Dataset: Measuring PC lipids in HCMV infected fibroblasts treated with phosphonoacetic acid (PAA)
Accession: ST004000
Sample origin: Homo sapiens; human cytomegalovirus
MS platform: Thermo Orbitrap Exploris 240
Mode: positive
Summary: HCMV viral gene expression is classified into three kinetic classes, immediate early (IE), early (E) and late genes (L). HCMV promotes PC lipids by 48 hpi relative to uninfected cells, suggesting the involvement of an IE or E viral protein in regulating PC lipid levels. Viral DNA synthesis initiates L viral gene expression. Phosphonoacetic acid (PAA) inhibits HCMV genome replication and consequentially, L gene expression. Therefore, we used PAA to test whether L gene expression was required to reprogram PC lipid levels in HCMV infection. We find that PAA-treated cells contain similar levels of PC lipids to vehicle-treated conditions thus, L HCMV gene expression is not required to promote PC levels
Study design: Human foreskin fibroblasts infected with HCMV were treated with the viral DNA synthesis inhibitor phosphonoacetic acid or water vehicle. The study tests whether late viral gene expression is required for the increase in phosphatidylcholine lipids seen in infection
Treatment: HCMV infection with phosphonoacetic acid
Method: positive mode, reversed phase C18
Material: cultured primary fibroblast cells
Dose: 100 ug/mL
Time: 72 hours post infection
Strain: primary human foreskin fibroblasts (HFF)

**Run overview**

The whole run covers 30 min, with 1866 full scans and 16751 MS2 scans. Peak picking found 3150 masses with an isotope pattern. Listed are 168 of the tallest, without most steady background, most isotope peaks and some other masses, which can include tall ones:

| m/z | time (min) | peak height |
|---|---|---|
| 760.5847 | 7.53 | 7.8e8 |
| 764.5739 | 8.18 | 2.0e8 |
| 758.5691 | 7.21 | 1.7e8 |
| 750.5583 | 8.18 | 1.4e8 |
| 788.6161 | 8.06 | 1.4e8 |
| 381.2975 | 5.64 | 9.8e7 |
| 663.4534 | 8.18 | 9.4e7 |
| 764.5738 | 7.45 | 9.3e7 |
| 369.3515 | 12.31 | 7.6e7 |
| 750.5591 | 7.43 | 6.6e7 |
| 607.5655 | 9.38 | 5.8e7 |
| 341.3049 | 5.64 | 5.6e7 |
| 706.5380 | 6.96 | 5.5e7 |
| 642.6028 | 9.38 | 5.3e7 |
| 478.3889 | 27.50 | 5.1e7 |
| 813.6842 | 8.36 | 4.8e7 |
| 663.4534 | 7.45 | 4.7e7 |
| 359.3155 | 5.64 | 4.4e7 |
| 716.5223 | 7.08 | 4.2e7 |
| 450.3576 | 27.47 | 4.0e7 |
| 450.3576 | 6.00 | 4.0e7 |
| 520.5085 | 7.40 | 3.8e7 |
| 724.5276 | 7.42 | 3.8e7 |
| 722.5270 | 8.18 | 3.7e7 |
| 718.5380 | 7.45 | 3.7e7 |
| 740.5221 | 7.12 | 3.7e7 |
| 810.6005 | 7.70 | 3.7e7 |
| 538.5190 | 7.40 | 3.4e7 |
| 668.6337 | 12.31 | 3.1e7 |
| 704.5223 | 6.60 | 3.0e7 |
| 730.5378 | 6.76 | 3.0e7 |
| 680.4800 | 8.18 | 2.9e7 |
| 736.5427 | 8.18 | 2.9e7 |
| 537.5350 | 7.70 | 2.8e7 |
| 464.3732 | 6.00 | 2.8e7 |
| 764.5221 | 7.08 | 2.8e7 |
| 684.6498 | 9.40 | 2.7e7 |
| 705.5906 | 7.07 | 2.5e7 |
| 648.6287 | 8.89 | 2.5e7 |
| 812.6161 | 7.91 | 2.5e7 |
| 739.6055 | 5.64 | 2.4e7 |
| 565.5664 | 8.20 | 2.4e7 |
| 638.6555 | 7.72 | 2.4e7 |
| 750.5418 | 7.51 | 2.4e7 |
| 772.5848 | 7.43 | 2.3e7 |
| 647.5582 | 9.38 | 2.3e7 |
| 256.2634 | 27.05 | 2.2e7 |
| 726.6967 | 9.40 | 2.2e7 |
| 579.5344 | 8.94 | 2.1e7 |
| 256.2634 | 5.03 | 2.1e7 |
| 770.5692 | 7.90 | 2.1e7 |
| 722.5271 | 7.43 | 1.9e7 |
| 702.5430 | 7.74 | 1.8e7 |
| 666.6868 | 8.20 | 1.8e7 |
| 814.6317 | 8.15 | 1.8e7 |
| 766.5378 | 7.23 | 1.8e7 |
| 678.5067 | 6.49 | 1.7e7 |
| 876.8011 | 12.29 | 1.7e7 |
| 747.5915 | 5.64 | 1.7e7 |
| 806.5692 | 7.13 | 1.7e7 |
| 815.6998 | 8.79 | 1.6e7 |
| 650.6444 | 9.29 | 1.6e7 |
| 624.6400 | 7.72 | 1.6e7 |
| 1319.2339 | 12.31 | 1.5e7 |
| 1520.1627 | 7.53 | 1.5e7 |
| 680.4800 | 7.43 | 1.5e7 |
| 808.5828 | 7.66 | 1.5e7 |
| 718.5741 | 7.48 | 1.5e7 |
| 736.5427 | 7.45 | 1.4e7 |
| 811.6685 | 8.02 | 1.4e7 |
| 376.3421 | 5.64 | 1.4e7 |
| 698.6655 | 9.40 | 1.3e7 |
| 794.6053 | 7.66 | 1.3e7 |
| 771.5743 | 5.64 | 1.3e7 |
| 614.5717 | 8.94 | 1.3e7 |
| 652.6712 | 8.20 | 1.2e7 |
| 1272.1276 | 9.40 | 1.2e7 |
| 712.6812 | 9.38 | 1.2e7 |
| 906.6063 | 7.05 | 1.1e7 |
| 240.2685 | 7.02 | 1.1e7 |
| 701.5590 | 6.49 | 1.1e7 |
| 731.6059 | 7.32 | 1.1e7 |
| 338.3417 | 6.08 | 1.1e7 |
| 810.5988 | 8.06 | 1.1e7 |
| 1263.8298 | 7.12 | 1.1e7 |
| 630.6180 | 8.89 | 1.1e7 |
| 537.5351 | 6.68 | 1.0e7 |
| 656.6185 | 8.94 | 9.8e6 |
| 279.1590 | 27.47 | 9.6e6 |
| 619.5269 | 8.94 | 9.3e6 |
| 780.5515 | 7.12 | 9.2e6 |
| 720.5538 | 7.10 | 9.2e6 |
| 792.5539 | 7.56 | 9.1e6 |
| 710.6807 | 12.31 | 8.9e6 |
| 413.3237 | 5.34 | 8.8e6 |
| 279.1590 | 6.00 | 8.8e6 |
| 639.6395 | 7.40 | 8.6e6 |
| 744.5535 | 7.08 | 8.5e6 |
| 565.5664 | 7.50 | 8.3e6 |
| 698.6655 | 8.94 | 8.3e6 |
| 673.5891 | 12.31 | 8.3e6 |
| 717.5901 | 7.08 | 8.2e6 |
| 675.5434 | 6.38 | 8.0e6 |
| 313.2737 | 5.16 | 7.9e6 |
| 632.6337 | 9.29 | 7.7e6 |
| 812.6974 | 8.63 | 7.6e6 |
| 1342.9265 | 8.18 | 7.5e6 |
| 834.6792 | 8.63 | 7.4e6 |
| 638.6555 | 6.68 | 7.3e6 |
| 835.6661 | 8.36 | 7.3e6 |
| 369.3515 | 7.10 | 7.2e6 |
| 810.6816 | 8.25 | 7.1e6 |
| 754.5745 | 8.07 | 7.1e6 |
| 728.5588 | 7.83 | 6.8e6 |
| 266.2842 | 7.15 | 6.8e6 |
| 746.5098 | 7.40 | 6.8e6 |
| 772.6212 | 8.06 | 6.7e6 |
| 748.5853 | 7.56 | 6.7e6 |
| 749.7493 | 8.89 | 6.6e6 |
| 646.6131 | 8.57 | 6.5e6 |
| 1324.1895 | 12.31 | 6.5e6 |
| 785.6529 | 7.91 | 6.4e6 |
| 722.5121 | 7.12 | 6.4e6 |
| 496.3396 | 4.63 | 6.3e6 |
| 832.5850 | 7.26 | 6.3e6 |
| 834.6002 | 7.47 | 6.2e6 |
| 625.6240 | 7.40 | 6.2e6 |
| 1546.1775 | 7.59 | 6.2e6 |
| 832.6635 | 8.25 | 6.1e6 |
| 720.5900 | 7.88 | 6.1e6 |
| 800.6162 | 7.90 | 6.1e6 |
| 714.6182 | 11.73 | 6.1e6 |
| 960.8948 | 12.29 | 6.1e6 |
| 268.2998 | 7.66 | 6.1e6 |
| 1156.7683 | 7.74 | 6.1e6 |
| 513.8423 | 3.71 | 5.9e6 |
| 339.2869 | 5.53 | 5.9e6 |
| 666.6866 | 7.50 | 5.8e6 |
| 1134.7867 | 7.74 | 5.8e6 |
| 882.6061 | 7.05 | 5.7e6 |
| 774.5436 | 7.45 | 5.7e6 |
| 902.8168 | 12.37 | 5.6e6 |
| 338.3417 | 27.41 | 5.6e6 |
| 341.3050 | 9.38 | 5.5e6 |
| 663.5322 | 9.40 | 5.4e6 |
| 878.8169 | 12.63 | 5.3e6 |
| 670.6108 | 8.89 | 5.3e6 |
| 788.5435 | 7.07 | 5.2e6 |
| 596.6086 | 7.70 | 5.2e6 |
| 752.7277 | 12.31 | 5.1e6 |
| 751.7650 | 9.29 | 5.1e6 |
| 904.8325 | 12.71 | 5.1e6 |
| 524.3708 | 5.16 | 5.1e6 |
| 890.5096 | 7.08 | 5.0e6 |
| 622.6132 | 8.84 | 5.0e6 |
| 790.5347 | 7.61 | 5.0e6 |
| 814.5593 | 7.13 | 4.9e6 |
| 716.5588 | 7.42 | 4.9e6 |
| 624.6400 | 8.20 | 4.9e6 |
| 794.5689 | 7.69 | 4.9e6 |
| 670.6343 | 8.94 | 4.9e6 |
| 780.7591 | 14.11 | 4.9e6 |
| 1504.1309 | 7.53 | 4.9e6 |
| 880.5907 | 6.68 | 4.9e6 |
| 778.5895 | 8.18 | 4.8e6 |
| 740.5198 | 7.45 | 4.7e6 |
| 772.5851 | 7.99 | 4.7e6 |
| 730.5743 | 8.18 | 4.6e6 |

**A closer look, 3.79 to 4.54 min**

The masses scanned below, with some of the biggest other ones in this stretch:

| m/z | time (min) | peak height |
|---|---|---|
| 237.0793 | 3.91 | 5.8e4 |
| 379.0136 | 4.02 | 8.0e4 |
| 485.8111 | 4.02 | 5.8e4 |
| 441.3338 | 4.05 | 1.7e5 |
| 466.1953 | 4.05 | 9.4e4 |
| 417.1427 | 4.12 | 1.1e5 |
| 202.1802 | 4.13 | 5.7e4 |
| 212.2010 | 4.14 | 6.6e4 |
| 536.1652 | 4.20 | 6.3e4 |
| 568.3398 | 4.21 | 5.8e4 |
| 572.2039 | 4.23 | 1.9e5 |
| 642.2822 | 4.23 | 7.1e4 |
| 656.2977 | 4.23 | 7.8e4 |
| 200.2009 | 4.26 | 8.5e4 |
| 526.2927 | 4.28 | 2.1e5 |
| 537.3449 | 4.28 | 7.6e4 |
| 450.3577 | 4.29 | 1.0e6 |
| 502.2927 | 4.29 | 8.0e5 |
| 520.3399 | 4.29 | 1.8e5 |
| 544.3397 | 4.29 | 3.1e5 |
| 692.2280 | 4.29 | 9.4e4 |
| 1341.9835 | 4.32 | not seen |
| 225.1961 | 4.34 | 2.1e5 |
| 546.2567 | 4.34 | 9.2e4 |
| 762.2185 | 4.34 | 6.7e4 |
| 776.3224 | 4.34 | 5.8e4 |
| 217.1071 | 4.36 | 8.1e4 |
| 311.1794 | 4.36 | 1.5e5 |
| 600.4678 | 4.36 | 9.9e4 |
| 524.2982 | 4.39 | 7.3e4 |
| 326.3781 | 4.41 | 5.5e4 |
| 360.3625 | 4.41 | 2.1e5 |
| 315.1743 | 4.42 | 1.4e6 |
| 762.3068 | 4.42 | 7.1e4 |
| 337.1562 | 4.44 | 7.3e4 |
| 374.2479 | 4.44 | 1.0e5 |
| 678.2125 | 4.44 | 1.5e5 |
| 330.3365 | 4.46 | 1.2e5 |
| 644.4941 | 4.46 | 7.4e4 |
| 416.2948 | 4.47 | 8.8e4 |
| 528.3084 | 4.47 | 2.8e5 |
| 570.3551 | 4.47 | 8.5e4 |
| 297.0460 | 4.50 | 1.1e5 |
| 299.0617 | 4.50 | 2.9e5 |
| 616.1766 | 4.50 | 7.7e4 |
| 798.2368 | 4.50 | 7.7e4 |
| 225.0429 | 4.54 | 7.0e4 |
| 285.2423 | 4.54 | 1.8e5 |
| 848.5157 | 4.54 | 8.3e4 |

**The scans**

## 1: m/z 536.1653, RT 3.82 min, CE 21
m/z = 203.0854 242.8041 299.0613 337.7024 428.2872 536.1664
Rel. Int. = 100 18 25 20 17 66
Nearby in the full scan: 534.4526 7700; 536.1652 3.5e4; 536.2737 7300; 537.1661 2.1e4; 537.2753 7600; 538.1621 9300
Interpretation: Likely siloxane background ion. A better scan would help confirm this. Estimated probability 0.93.

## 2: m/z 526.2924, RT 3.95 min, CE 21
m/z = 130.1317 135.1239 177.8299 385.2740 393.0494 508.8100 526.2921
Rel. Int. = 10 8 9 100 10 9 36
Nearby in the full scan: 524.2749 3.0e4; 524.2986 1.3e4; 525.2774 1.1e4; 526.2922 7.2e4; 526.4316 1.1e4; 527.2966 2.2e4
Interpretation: Level 3: LPE 22:6 | C27H44NO7P | [M+H]+. The chain is known only by its carbons and double bonds.
Assigned peaks: 526.2921 C27H45NO7P+ (precursor); 385.2740 C25H37O3+

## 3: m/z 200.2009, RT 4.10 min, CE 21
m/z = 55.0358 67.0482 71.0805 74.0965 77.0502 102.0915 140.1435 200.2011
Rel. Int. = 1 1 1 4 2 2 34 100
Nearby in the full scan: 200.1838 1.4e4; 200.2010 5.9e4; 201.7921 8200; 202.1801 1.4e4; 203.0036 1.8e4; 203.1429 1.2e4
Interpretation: Likely formula C12H25NO ([M+H]+, ion C12H26NO+). Estimated probability 0.96.
Assigned peaks: 200.2011 C12H26NO+ (precursor); 140.1435 C9H18N+; 102.0915 C5H12NO+; 74.0965 C4H12N+

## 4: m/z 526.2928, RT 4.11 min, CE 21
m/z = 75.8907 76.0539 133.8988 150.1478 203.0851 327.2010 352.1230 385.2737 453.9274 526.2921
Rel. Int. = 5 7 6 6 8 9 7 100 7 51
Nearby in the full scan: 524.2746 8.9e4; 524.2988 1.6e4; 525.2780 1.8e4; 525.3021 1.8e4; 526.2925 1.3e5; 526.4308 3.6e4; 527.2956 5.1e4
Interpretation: LPE 22:6, C27H44NO7P, [M+H]+; lysophosphatidylethanolamine by its class-specific fragments.
Assigned peaks: 526.2921 C27H45NO7P+ (precursor); 385.2737 C25H37O3+; 203.0851 C16H11+

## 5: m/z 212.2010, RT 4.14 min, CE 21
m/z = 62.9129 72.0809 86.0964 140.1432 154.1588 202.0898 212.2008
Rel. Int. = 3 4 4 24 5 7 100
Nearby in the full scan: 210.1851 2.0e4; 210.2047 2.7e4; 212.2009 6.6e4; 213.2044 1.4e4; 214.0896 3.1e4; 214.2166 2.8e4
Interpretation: Ion formula C13H26NO+; adduct and structure open. Estimated probability 1.00.
Assigned peaks: 212.2008 C13H26NO+ (precursor); 154.1588 C10H20N+; 140.1432 C9H18N+; 86.0964 C5H12N+; 72.0809 C4H10N+

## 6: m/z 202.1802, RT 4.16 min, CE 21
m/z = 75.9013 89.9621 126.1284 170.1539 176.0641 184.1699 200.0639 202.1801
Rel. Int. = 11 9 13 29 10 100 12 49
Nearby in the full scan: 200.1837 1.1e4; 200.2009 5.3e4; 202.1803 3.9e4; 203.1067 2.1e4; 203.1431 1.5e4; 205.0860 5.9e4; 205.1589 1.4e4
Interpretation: Likely formula C11H23NO2 ([M+H]+, ion C11H24NO2+). Estimated probability 0.94.
Assigned peaks: 202.1801 C11H24NO2+ (precursor); 184.1699 C11H22NO+; 170.1539 C10H20NO+; 126.1284 C8H16N+
Possible structures for C11H23NO2 [M+H]+ (probability): 0.11 11-aminoundecanoicacid, NCCCCCCCCCCC(=O)O; 0.89 something else

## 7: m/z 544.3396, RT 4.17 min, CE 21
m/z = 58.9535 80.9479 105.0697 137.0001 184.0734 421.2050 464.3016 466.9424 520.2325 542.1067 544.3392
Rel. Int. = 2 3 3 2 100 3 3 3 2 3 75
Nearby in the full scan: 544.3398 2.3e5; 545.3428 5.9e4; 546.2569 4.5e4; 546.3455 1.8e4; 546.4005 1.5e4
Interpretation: Ion formula C28H51NO7P+; adduct and structure open. Estimated probability 0.92. Likely class: Glycerophospholipids.
Assigned peaks: 544.3392 C28H51NO7P+ (precursor); 184.0734 C5H15NO4P+

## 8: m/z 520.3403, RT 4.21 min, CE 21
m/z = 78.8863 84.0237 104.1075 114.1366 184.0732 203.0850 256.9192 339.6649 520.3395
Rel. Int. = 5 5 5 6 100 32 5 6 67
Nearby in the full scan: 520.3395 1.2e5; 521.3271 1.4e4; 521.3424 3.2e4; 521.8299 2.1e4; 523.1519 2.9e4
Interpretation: Level 3: LPC 18:2 | C26H50NO7P | [M+H]+. Double-bond position and branching are not determined.
Assigned peaks: 520.3395 C26H51NO7P+ (precursor); 203.0850 C16H11+; 184.0732 C5H15NO4P+; 104.1075 C5H14NO+

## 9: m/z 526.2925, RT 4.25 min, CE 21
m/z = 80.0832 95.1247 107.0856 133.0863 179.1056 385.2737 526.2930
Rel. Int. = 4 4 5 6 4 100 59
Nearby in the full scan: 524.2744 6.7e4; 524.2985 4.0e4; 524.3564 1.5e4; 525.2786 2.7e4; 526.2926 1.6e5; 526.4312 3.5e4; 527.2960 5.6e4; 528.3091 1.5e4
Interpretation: Fragments are those of a lysophosphatidylethanolamine. Mass fits LPE 22:6, C27H44NO7P, as [M+H]+.
Assigned peaks: 526.2930 C27H45NO7P+ (precursor); 385.2737 C25H37O3+; 107.0856 C8H11+

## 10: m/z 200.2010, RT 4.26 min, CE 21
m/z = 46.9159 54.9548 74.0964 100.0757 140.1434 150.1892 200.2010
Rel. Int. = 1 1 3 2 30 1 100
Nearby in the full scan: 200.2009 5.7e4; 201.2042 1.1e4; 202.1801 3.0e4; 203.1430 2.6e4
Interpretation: Ion formula C12H26NO+; adduct and structure open. Estimated probability 1.00.
Assigned peaks: 200.2010 C12H26NO+ (precursor); 140.1434 C9H18N+; 100.0757 C5H10NO+; 74.0964 C4H12N+

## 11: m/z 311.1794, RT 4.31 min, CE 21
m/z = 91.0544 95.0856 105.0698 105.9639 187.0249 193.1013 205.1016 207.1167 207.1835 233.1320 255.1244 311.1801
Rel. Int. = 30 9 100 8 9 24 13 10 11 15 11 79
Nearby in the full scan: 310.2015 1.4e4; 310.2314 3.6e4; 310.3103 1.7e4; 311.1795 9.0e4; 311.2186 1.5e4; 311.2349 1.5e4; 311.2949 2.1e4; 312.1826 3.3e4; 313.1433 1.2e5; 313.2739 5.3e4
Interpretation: The ion is best explained as C24H23+.
Assigned peaks: 311.1801 C24H23+ (precursor); 233.1320 C18H17+; 207.1167 C16H15+; 205.1016 C16H13+; 193.1013 C15H13+; 105.0698 C8H9+; 95.0856 C7H11+; 91.0544 C7H7+

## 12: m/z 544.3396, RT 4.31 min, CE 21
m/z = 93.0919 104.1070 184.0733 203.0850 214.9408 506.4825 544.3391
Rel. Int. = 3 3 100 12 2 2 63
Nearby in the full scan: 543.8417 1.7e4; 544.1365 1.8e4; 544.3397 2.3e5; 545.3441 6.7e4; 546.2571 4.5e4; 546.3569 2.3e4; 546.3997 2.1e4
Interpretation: [M+H]+ of LPC 20:4, C28H50NO7P (rule-based lipid annotation).
Assigned peaks: 544.3391 C28H51NO7P+ (precursor); 203.0850 C16H11+; 184.0733 C5H15NO4P+

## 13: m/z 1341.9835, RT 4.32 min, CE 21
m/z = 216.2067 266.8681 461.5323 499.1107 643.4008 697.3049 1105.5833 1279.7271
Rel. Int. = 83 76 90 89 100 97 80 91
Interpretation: Ion formula probably C68H141O24+. Another ion of the same compound would help confirm this. Much of the strong signal is not assigned to this ion.

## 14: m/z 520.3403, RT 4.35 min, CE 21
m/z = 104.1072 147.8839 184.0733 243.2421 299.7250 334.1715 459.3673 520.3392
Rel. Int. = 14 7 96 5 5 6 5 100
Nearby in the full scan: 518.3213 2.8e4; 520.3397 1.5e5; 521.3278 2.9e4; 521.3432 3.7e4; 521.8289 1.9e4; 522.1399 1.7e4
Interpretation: [M+H]+ of LPC 18:2, C26H50NO7P (rule-based lipid annotation).
Assigned peaks: 520.3392 C26H51NO7P+ (precursor); 184.0733 C5H15NO4P+; 104.1072 C5H14NO+

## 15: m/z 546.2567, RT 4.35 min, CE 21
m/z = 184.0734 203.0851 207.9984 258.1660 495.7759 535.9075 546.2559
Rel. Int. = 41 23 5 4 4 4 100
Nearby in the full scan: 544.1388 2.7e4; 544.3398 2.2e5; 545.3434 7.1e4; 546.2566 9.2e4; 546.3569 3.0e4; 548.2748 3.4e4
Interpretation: Formula candidates: C20H47NNaO10P2+, score 0.09.

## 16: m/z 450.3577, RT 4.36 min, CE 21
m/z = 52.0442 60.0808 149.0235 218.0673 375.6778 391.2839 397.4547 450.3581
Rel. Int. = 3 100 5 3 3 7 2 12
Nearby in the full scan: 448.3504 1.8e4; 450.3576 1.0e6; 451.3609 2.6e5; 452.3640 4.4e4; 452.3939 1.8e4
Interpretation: Ion formula C27H48NO4+; adduct and structure open. Estimated probability 0.97.
Assigned peaks: 450.3581 C27H48NO4+ (precursor); 391.2839 C24H39O4+; 149.0235 C8H5O3+; 60.0808 C3H10N+

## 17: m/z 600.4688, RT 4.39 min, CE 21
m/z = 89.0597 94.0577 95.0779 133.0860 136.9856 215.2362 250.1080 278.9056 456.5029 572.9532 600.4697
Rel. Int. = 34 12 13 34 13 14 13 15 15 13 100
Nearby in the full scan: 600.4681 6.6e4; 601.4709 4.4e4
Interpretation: [M+NH4]+ of C30H62O10; a weak lead is Polidocanol, CCCCCCCCCCCCOCCOCCOCCOCCOCCOCCOCCOCCOCCO or something close to it.

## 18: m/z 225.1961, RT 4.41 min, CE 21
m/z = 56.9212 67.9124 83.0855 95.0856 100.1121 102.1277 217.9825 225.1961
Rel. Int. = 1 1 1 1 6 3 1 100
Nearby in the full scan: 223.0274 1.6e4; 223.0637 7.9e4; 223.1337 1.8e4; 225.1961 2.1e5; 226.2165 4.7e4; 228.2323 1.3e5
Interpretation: Ion formula C13H25N2O+; adduct and structure open. Estimated probability 0.95.
Assigned peaks: 225.1961 C13H25N2O+ (precursor); 102.1277 C6H16N+; 100.1121 C6H14N+; 95.0856 C7H11+; 83.0855 C6H11+

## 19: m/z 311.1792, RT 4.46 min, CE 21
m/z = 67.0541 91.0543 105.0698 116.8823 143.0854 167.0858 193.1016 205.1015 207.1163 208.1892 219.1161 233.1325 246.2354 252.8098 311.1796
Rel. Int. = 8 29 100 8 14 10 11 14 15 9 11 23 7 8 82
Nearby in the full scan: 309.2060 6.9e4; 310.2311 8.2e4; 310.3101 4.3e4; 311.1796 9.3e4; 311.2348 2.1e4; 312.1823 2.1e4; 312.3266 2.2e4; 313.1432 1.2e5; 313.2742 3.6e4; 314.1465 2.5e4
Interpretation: The ion is best explained as C24H23+.
Assigned peaks: 311.1796 C24H23+ (precursor); 233.1325 C18H17+; 219.1161 C17H15+; 207.1163 C16H15+; 205.1015 C16H13+; 193.1016 C15H13+; 167.0858 C13H11+; 143.0854 C11H11+; 105.0698 C8H9+; 91.0543 C7H7+; 67.0541 C5H7+

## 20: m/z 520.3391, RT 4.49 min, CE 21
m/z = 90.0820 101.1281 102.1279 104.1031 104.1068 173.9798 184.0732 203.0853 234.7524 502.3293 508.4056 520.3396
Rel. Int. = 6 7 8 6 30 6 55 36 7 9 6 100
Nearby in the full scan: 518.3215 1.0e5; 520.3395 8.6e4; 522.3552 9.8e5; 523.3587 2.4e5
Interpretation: [M+H]+ of LPC 18:2, C26H50NO7P (rule-based lipid annotation).
Assigned peaks: 520.3396 C26H51NO7P+ (precursor); 502.3293 C26H49NO6P+; 203.0853 C16H11+; 184.0732 C5H15NO4P+; 173.9798 CH5NO7P+; 104.1068 C5H14NO+; 102.1279 C6H16N+

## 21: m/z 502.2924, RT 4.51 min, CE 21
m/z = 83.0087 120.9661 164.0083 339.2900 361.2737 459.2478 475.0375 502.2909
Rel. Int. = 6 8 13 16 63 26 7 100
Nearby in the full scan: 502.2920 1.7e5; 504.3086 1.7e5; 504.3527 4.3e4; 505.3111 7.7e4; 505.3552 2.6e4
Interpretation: Likely formula C23H46NO7P ([M+Na]+, ion C23H46NNaO7P+). Estimated probability 0.94. Likely class: Glycerophospholipids.
Assigned peaks: 502.2909 C23H46NNaO7P+ (precursor); 459.2478 C21H41NaO7P+; 339.2900 C21H39O3+; 164.0083 C2H8NNaO4P+

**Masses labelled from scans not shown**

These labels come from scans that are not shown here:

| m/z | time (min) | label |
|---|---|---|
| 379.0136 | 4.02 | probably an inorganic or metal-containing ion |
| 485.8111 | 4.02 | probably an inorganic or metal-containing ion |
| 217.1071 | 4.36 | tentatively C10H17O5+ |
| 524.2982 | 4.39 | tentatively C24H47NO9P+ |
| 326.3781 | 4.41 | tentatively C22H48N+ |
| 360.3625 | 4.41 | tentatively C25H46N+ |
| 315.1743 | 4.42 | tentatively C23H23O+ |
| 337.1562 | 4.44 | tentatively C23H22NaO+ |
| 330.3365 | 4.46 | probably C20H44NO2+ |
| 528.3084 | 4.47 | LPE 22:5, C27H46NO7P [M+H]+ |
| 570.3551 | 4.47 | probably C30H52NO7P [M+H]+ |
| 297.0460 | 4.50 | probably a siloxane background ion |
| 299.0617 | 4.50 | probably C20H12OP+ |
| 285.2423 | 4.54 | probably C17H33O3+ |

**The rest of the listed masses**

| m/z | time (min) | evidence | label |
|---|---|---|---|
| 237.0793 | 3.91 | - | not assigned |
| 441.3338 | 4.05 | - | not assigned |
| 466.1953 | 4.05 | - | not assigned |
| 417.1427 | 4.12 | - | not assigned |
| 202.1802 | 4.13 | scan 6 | probably C11H23NO2 [M+H]+ |
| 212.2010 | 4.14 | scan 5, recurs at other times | C13H26NO+ (perhaps background, or a peak's tail) |
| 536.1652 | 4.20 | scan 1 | probably a siloxane background ion |
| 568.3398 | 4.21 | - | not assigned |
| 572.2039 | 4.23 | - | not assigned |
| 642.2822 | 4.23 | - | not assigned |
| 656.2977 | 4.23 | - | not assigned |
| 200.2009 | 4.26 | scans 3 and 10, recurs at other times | probably C12H25NO [M+H]+ (perhaps background, or a peak's tail) |
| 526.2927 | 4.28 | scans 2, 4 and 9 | LPE 22:6, C27H44NO7P [M+H]+ |
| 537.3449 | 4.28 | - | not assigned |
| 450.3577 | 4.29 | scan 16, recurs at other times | C27H48NO4+ (perhaps background, or a peak's tail) |
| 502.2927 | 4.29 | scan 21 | probably C23H46NO7P [M+Na]+ |
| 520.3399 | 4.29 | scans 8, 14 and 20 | LPC 18:2, C26H50NO7P [M+H]+ |
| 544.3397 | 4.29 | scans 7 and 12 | LPC 20:4, C28H50NO7P [M+H]+ |
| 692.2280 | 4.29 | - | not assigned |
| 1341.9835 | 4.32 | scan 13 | tentatively C68H141O24+ (the spectrum may be mixed) (not in the survey scan, so doubtful) |
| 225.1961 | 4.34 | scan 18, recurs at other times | C13H25N2O+ (perhaps background, or a peak's tail) |
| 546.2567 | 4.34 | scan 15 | not assigned |
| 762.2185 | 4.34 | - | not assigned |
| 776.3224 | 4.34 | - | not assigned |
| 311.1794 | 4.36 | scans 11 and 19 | C24H23+ |
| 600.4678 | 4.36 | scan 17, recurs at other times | tentatively Polidocanol or an isomer, C30H62O10 [M+NH4]+, usually a lab contaminant (perhaps background, or a peak's tail) |
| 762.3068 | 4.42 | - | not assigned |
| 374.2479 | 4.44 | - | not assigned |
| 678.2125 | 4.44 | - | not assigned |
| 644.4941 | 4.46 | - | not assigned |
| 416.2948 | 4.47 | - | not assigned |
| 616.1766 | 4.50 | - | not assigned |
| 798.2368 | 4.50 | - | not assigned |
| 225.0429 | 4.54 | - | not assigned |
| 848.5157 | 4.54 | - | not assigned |